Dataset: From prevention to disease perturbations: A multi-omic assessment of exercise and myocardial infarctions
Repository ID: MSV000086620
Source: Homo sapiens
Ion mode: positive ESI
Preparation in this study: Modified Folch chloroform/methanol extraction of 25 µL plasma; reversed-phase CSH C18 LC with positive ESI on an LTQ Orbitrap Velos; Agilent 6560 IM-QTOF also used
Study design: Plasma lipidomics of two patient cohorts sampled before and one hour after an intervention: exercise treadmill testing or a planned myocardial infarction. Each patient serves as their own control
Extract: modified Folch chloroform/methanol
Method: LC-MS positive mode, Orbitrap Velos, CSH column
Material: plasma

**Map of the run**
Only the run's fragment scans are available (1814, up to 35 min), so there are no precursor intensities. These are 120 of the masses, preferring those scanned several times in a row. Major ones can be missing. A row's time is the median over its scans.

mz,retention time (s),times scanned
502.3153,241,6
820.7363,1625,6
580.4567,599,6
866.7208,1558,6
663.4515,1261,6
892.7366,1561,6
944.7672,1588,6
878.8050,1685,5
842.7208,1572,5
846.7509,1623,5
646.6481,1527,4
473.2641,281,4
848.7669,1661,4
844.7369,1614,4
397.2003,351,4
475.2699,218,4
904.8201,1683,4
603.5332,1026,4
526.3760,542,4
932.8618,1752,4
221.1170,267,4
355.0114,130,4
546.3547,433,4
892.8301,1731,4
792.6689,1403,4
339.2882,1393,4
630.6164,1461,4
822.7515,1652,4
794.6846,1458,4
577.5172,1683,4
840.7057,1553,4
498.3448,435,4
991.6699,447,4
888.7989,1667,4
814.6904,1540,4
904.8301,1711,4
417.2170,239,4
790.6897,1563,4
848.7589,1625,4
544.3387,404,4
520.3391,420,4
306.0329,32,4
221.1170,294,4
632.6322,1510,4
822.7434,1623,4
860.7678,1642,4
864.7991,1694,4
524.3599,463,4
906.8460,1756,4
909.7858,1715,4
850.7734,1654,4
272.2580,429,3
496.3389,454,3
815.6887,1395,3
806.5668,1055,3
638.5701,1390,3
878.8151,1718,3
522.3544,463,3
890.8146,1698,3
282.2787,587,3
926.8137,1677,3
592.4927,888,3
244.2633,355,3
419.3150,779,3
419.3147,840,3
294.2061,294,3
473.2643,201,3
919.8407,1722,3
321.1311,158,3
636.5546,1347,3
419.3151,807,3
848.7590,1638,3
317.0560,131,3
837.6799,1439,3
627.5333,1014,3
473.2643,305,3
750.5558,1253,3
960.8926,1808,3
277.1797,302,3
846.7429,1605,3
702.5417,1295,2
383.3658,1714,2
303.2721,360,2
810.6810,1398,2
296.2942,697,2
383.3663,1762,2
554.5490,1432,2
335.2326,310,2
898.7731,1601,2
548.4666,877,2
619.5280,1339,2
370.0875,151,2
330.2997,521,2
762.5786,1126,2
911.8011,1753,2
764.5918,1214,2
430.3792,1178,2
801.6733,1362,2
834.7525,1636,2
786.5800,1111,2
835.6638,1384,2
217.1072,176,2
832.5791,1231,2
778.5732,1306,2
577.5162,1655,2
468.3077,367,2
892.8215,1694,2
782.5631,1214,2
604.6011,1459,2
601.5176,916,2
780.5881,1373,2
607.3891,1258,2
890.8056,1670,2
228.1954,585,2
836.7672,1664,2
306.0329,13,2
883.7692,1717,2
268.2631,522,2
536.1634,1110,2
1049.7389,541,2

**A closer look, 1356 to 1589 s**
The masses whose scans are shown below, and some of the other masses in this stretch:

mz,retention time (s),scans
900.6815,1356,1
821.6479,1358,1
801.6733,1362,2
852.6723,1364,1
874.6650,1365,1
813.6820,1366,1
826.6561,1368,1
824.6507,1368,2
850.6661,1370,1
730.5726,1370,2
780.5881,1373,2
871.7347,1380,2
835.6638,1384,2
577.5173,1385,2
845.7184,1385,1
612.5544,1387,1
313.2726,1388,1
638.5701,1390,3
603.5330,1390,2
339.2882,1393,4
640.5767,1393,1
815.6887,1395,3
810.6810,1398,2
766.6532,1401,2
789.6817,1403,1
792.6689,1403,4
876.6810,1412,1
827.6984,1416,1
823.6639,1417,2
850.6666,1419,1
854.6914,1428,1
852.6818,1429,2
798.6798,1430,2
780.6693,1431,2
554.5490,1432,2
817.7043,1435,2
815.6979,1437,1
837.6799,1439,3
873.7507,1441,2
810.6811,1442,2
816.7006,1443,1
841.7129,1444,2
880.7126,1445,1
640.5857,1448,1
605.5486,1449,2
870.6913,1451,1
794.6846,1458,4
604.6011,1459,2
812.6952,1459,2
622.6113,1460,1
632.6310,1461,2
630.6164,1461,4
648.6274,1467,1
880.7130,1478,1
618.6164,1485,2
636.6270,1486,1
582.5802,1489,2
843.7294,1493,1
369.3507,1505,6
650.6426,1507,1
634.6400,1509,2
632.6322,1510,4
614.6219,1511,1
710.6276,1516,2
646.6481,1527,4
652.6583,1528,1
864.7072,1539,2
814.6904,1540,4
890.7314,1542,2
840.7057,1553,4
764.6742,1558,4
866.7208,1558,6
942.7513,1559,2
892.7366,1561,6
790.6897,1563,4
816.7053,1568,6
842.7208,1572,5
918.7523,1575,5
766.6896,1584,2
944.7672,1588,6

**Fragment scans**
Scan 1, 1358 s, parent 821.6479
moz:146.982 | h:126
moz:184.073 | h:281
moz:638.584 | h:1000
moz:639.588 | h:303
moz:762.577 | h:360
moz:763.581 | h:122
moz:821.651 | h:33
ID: C46H91N2NaO6P+; most likely C46H91N2O6P as [M+Na]+. No structure assigned. Likely class: Sphingolipids.
Assigned peaks: m/z 146.982 C2H5NaO4P+; m/z 762.577 C43H82NNaO6P+ loss of C3H9N; m/z 821.651 C46H91N2NaO6P+ precursor

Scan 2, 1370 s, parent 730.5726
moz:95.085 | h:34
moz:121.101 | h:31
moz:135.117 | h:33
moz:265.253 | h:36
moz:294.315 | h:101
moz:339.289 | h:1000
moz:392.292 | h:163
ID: Composition C41H81NO7P+; not identified further. Likely class: Glycerophospholipids.
Assigned peaks: m/z 294.315 C20H40N+; m/z 339.289 C21H39O3+; m/z 392.292 C20H43NO4P+

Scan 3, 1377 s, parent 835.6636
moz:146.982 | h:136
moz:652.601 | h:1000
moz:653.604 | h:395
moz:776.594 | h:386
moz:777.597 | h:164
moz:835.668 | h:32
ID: C47H93N2NaO6P+; most likely C47H93N2O6P as [M+Na]+. No structure assigned.
Assigned peaks: m/z 146.982 C2H5NaO4P+; m/z 776.594 C44H84NNaO6P+ loss of C3H9N; m/z 835.668 C47H93N2NaO6P+ precursor

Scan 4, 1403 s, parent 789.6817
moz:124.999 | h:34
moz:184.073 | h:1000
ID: [M+H]+ of SM 40:0;O2, C45H93N2O6P.
Assigned peaks: m/z 184.073 C5H15NO4P+

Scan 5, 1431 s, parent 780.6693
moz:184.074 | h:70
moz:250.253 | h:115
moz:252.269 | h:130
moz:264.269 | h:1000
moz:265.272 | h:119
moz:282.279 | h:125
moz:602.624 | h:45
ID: C47H90NO7+; most likely C47H91NO8 as [M+H-H2O]+. No structure assigned. Likely class: Sphingolipids.
Assigned peaks: m/z 250.253 C17H32N+; m/z 252.269 C17H34N+; m/z 264.269 C18H34N+; m/z 282.279 C18H36NO+; m/z 602.624 C41H80NO+

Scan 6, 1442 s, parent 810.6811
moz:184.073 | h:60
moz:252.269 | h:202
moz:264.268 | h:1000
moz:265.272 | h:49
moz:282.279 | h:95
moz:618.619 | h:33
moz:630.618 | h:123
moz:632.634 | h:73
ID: Fragments are those of a hexosylceramide. Mass fits HexCer 18:1;O2/24:1, C48H91NO8, as [M+H]+.
Assigned peaks: m/z 252.269 C17H34N+; m/z 264.268 C18H34N+; m/z 282.279 C18H36NO+; m/z 630.618 C42H80NO2+; m/z 632.634 C42H82NO2+

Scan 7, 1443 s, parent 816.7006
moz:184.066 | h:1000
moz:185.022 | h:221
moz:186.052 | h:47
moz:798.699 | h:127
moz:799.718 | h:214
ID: Ion formula probably C47H96N2O6P+. The selected precursor is its M+1 isotope peak.

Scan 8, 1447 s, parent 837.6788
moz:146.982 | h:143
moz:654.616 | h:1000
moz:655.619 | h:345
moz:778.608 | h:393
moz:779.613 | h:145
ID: C47H95N2NaO6P+; most likely C47H95N2O6P as [M+Na]+. No structure assigned. Likely class: Sphingolipids.
Assigned peaks: m/z 146.982 C2H5NaO4P+; m/z 778.608 C44H86NNaO6P+ loss of C3H9N

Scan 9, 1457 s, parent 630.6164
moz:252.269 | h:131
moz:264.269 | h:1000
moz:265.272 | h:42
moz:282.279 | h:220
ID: The fragments point to ceramide: Cer 18:1;O2/24:1, C42H81NO3, [M+H-H2O]+. Double-bond positions are not determined.
Assigned peaks: m/z 252.269 C17H34N+; m/z 264.269 C18H34N+; m/z 282.279 C18H36NO+

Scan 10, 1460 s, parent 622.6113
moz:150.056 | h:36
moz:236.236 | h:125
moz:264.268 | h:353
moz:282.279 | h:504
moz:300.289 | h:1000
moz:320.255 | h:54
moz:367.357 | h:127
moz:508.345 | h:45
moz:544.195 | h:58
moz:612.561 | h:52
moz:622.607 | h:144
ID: [M+H]+ of Cer 40:1;O2, C40H79NO3 (rule-based lipid annotation). Sum composition; the individual chains are not resolved.
Assigned peaks: m/z 236.236 C16H30N+; m/z 264.268 C18H34N+; m/z 282.279 C18H36NO+; m/z 300.289 C18H38NO2+; m/z 367.357 C24H47O2+; m/z 622.607 C40H80NO3+ precursor

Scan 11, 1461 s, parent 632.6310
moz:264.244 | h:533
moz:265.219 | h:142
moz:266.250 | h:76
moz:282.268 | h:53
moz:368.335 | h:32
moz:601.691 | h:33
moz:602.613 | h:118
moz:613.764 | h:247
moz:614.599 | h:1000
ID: Likely inorganic or metal-containing ion.

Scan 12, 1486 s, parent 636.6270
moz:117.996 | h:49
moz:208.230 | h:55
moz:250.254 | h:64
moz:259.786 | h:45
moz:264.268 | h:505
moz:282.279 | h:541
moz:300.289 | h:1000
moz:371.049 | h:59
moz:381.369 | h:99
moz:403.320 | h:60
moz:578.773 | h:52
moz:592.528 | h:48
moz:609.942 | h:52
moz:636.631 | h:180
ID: Lipid: Cer 18:1;O2/23:0 (C41H81NO3, [M+H]+). Double-bond positions are not determined.
Assigned peaks: m/z 264.268 C18H34N+; m/z 282.279 C18H36NO+; m/z 300.289 C18H38NO2+; m/z 636.631 C41H82NO3+ precursor

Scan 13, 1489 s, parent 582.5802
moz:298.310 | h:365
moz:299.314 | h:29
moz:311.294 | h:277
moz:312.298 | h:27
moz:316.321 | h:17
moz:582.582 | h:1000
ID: Composition C37H76NO3+; not identified further.
Assigned peaks: m/z 298.310 C19H40NO+; m/z 311.294 C20H39O2+; m/z 316.321 C19H42NO2+; m/z 582.582 C37H76NO3+ precursor

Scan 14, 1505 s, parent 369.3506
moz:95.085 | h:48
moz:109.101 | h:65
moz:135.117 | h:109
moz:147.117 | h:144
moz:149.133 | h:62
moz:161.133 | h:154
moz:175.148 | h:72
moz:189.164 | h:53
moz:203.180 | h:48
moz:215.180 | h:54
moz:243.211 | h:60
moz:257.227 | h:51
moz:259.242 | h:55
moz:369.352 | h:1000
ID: Composition C27H45+; not identified further. Likely class: Steroids and steroid derivatives.
Assigned peaks: m/z 95.085 C7H11+; m/z 109.101 C8H13+; m/z 135.117 C10H15+; m/z 147.117 C11H15+; m/z 149.133 C11H17+; m/z 161.133 C12H17+; m/z 175.148 C13H19+; m/z 189.164 C14H21+; m/z 203.180 C15H23+; m/z 215.180 C16H23+; m/z 243.211 C18H27+; m/z 257.227 C19H29+; m/z 259.242 C19H31+; m/z 369.352 C27H45+ precursor

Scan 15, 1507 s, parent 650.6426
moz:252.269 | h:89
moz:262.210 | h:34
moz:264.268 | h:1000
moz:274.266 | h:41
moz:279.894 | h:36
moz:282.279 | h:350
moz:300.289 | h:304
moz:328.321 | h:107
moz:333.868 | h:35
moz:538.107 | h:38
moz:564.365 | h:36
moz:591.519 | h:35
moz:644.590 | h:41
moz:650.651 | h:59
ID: Cer 18:1;O2/24:0, C42H83NO3, [M+H]+; ceramide by its class-specific fragments.
Assigned peaks: m/z 252.269 C17H34N+; m/z 264.268 C18H34N+; m/z 282.279 C18H36NO+; m/z 300.289 C18H38NO2+; m/z 328.321 C20H42NO2+; m/z 650.651 C42H84NO3+ precursor

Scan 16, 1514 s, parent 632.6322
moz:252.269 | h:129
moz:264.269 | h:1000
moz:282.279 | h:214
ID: Fragments are those of a ceramide. Mass fits Cer 18:1;O2/24:0, C42H83NO3, as [M+H-H2O]+. Double-bond positions are not determined.
Assigned peaks: m/z 252.269 C17H34N+; m/z 264.269 C18H34N+; m/z 282.279 C18H36NO+

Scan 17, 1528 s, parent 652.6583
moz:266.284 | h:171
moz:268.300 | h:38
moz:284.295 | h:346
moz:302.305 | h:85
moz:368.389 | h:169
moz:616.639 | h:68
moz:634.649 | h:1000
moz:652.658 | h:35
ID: Cer 42:0;O2, C42H85NO3, [M+H]+ (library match). Class: ceramide.
Assigned peaks: m/z 266.284 C18H36N+; m/z 268.300 C18H38N+; m/z 284.295 C18H38NO+; m/z 302.305 C18H40NO2+; m/z 368.389 C24H50NO+; m/z 616.639 C42H82NO+ loss of 2 H2O; m/z 634.649 C42H84NO2+ loss of H2O; m/z 652.658 C42H86NO3+ precursor

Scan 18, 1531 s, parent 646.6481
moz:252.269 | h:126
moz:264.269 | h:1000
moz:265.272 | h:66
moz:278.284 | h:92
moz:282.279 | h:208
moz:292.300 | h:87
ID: Level 3: Cer 18:1;O2/25:0 | C43H85NO3 | [M+H-H2O]+.
Assigned peaks: m/z 252.269 C17H34N+; m/z 264.269 C18H34N+; m/z 278.284 C19H36N+; m/z 282.279 C18H36NO+; m/z 292.300 C20H38N+

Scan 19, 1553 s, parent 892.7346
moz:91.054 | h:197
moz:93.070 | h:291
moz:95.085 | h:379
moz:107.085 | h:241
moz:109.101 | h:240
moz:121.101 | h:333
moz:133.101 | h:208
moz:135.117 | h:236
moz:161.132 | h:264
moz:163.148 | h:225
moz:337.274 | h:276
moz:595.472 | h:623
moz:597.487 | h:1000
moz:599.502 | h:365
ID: Lipid: TG 54:8 (C57H94O6, [M+NH4]+). Sum composition; the individual chains are not resolved.
Assigned peaks: m/z 91.054 C7H7+; m/z 93.070 C7H9+; m/z 95.085 C7H11+; m/z 107.085 C8H11+; m/z 109.101 C8H13+; m/z 121.101 C9H13+; m/z 133.101 C10H13+; m/z 135.117 C10H15+; m/z 161.132 C12H17+; m/z 163.148 C12H19+; m/z 337.274 C21H37O3+; m/z 595.472 C39H63O4+; m/z 597.487 C39H65O4+; m/z 599.502 C39H67O4+

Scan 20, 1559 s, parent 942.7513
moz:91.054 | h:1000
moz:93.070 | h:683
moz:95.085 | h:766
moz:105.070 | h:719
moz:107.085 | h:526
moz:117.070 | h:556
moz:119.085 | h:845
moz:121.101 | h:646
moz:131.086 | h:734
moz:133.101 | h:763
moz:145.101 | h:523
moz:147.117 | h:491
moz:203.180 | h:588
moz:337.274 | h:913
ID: Lipid: TG 58:11 (C61H96O6, [M+NH4]+).
Assigned peaks: m/z 91.054 C7H7+; m/z 93.070 C7H9+; m/z 95.085 C7H11+; m/z 105.070 C8H9+; m/z 107.085 C8H11+; m/z 117.070 C9H9+; m/z 119.085 C9H11+; m/z 121.101 C9H13+; m/z 131.086 C10H11+; m/z 133.101 C10H13+; m/z 145.101 C11H13+; m/z 147.117 C11H15+; m/z 203.180 C15H23+; m/z 337.274 C21H37O3+

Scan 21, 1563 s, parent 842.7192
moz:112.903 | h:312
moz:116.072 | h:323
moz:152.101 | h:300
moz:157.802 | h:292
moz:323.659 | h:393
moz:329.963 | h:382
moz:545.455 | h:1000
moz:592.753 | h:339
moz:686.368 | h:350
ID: C53H96NO6+; most likely C53H92O6 as [M+NH4]+. No structure assigned.

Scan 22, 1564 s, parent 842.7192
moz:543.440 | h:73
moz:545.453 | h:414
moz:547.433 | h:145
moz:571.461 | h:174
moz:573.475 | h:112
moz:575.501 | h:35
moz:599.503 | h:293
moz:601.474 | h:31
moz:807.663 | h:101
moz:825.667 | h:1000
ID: Level 3: TG 50:5 | C53H92O6 | [M+NH4]+.
Assigned peaks: m/z 543.440 C35H59O4+; m/z 571.461 C36H61NO4+•; m/z 573.475 C36H63NO4+•; m/z 599.503 C39H67O4+

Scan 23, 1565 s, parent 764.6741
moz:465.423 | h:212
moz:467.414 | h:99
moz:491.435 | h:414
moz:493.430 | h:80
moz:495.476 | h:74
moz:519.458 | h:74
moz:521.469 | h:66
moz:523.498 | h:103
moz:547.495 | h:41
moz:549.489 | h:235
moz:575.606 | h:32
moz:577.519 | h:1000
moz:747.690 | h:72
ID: C47H90NO6+; most likely C47H86O6 as [M+NH4]+. No structure assigned. Likely class: Glycerolipids.
Assigned peaks: m/z 495.476 C32H63O3+; m/z 547.495 C32H67O6+; m/z 549.489 C35H65O4+; m/z 577.519 C37H69O4+

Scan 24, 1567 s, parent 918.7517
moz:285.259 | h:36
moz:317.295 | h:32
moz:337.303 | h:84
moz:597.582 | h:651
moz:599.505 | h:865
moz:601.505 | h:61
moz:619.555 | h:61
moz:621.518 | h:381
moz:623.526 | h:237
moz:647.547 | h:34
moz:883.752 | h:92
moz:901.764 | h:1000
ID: Ion formula probably C59H100NO6+.
Assigned peaks: m/z 597.582 C38H77O4+; m/z 623.526 C38H71O6+

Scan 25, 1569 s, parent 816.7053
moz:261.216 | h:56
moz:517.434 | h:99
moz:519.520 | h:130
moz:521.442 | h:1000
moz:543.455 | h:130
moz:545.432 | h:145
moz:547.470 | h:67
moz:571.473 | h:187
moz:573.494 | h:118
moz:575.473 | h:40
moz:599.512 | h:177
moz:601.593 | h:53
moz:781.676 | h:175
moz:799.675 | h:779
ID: Composition C51H94NO6+; not identified further. Likely class: Glycerolipids.
Assigned peaks: m/z 521.442 C32H59NO4+•; m/z 547.470 C35H63O4+; m/z 571.473 C37H63O4+; m/z 601.593 C41H77O2+

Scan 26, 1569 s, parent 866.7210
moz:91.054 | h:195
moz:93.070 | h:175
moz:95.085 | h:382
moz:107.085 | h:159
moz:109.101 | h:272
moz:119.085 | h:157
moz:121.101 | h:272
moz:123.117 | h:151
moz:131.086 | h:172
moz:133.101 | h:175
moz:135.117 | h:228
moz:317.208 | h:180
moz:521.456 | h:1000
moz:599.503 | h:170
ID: C55H96NO6+; most likely C55H92O6 as [M+NH4]+. No structure assigned. Likely class: Glycerolipids.
Assigned peaks: m/z 91.054 C7H7+; m/z 93.070 C7H9+; m/z 95.085 C7H11+; m/z 107.085 C8H11+; m/z 109.101 C8H13+; m/z 119.085 C9H11+; m/z 121.101 C9H13+; m/z 123.117 C9H15+; m/z 131.086 C10H11+; m/z 133.101 C10H13+; m/z 135.117 C10H15+; m/z 521.456 C33H61O4+; m/z 599.503 C39H67O4+

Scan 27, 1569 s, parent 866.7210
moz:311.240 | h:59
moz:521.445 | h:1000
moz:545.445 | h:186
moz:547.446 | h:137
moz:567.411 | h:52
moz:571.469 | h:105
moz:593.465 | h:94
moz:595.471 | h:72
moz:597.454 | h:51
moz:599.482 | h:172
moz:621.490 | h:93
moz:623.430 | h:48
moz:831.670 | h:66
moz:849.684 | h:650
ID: Composition C55H96NO6+; not identified further. Likely class: Glycerolipids.
Assigned peaks: m/z 521.445 C32H59NO4+•; m/z 545.445 C34H59NO4+•; m/z 595.471 C39H63O4+; m/z 621.490 C41H65O4+

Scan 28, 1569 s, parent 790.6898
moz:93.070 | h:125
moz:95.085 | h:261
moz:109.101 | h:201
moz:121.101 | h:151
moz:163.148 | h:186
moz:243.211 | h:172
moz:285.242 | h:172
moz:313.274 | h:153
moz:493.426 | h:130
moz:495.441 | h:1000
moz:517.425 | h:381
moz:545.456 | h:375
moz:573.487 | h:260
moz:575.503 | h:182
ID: Level 3: TG 46:3 | C49H88O6 | [M+NH4]+.
Assigned peaks: m/z 93.070 C7H9+; m/z 95.085 C7H11+; m/z 109.101 C8H13+; m/z 121.101 C9H13+; m/z 163.148 C12H19+; m/z 243.211 C18H27+; m/z 285.242 C17H33O3+; m/z 313.274 C19H37O3+; m/z 493.426 C31H57O4+; m/z 495.441 C31H59O4+; m/z 517.425 C33H57O4+; m/z 545.456 C35H61O4+; m/z 573.487 C37H65O4+; m/z 575.503 C37H67O4+

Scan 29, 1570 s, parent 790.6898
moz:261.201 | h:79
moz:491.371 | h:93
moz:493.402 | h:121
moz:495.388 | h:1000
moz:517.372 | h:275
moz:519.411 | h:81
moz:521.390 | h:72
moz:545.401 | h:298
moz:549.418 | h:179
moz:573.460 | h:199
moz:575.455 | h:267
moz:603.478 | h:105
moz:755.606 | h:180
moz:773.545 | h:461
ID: Composition C49H92NO6+; not identified further. A better scan would help confirm this. Some main peaks are unassigned, so the spectrum may be mixed.

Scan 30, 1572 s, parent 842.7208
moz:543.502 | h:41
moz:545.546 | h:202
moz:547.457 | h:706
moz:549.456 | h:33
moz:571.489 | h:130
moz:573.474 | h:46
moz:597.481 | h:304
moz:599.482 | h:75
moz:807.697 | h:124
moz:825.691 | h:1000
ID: Composition C53H96NO6+; not identified further.

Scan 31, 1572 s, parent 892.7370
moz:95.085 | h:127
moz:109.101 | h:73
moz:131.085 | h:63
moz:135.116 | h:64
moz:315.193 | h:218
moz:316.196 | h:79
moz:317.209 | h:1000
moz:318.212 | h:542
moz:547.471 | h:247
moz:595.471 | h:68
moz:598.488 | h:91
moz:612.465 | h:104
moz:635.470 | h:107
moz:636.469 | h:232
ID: Level 3: TG 54:8 | C57H94O6 | [M+NH4]+. Sum composition; the individual chains are not resolved.
Assigned peaks: m/z 95.085 C7H11+; m/z 109.101 C8H13+; m/z 131.085 C10H11+; m/z 547.471 C35H63O4+; m/z 595.471 C39H63O4+

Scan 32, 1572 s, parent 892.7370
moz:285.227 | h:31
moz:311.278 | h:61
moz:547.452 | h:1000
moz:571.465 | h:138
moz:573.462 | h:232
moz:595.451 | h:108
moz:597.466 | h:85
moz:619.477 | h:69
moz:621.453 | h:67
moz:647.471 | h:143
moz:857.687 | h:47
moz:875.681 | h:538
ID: Composition C57H98NO6+; not identified further. A better scan would help confirm this.

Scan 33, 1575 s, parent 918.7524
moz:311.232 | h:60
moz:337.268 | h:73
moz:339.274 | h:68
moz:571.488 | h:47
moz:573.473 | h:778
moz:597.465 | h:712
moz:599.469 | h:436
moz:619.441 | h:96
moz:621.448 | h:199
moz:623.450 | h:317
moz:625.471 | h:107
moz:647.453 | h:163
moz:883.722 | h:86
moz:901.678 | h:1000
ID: Ion formula probably C59H100NO6+.

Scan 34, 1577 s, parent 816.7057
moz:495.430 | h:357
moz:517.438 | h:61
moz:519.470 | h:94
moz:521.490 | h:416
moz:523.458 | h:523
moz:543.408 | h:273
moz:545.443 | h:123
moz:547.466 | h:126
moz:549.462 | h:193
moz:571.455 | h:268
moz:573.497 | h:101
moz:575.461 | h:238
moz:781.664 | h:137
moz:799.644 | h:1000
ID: Ion formula probably C51H94NO6+.

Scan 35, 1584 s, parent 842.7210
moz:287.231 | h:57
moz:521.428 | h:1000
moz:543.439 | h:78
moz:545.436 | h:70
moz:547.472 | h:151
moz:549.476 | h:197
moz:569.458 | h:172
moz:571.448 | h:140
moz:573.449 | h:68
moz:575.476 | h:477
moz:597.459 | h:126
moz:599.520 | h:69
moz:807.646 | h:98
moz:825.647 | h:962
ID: Ion formula probably C53H96NO6+. Some main peaks are unassigned, so the spectrum may be mixed.

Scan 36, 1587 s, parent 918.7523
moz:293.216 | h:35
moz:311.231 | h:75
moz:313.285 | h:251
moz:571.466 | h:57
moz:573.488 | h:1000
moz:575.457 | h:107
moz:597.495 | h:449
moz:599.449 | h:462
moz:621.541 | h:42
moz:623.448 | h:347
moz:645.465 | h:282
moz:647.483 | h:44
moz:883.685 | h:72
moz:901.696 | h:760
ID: Composition C59H100NO6+; not identified further.

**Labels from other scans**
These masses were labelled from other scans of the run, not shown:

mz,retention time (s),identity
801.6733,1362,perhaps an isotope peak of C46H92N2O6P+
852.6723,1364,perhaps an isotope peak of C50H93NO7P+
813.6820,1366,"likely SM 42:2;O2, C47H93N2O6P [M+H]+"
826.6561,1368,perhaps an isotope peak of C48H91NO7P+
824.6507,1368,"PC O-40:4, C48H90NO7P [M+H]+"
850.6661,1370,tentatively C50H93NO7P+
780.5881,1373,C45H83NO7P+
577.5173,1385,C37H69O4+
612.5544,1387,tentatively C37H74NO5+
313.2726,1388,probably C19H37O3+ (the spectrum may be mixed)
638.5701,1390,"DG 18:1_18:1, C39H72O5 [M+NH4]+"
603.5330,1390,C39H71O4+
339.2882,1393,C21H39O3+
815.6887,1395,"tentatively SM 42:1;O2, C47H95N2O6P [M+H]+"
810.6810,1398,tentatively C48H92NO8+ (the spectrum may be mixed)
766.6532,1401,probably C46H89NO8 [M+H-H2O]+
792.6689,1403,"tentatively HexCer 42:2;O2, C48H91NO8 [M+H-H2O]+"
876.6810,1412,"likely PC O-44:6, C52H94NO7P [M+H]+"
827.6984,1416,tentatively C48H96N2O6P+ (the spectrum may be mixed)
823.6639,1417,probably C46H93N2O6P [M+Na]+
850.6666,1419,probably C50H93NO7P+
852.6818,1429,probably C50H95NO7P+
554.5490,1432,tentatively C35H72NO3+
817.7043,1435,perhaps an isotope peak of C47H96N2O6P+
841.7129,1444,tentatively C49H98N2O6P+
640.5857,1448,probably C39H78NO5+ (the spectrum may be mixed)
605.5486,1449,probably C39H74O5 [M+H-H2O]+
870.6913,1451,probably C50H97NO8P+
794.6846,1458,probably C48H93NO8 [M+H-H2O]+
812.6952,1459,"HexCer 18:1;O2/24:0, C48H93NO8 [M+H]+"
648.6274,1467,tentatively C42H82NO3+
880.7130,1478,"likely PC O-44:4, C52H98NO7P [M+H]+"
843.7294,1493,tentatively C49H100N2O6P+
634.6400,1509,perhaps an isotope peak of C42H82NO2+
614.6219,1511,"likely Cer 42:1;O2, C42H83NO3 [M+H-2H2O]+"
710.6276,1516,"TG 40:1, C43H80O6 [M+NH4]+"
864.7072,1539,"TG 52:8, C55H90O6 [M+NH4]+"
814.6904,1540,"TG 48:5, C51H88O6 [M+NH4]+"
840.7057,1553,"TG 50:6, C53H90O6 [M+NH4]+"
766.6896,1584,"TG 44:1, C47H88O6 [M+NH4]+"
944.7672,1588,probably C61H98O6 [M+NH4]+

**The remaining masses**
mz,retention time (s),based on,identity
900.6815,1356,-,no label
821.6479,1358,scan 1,probably C46H91N2O6P [M+Na]+
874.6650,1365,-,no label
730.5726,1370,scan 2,C41H81NO7P+
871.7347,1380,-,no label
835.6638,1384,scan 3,probably C47H93N2O6P [M+Na]+
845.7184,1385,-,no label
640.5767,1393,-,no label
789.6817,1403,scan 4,"SM 40:0;O2, C45H93N2O6P [M+H]+"
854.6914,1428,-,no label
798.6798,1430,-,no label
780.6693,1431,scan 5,probably C47H91NO8 [M+H-H2O]+
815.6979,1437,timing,probably [M+H]+ of the molecule that gives 837.6799 (C47H95N2O6P)
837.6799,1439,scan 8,probably C47H95N2O6P [M+Na]+
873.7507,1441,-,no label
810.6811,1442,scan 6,"HexCer 18:1;O2/24:1, C48H91NO8 [M+H]+"
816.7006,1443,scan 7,perhaps an isotope peak of C47H96N2O6P+
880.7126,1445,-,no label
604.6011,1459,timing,probably [M+H-H2O]+ of the molecule that gives 622.6113 (Cer 40:1;O2)
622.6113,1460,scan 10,"Cer 40:1;O2, C40H79NO3 [M+H]+"
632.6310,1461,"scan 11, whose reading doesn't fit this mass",no label
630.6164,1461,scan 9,"Cer 18:1;O2/24:1, C42H81NO3 [M+H-H2O]+"
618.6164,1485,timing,probably [M+H-H2O]+ of the molecule that gives 636.6270 (Cer 18:1;O2/23:0)
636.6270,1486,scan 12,"Cer 18:1;O2/23:0, C41H81NO3 [M+H]+"
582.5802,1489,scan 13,C37H76NO3+
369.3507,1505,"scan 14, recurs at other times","C27H45+ (perhaps background, or a peak's tail)"
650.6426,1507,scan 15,"Cer 18:1;O2/24:0, C42H83NO3 [M+H]+"
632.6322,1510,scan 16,"Cer 18:1;O2/24:0, C42H83NO3 [M+H-H2O]+"
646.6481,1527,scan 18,"Cer 18:1;O2/25:0, C43H85NO3 [M+H-H2O]+"
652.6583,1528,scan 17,"putatively Cer 42:0;O2, C42H85NO3 [M+H]+"
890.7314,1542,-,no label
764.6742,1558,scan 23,probably C47H86O6 [M+NH4]+
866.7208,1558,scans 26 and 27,probably C55H92O6 [M+NH4]+
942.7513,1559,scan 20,"TG 58:11, C61H96O6 [M+NH4]+"
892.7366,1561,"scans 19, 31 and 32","TG 54:8, C57H94O6 [M+NH4]+"
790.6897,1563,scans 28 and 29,"TG 46:3, C49H88O6 [M+NH4]+"
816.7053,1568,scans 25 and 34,C51H94NO6+
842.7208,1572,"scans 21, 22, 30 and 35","TG 50:5, C53H92O6 [M+NH4]+"
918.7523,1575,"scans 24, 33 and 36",tentatively C59H100NO6+

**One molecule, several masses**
- At 1439 s, 2 masses probably come from one molecule, C47H95N2O6P: 837.6799 [M+Na]+ and 815.6979 [M+H]+.
- At 1460 s, 2 masses probably come from one molecule, Cer 40:1;O2 (C40H79NO3): 622.6113 [M+H]+ and 604.6011 [M+H-H2O]+.
- At 1486 s, 2 masses probably come from one molecule, Cer 18:1;O2/23:0 (C41H81NO3): 636.6270 [M+H]+ and 618.6164 [M+H-H2O]+.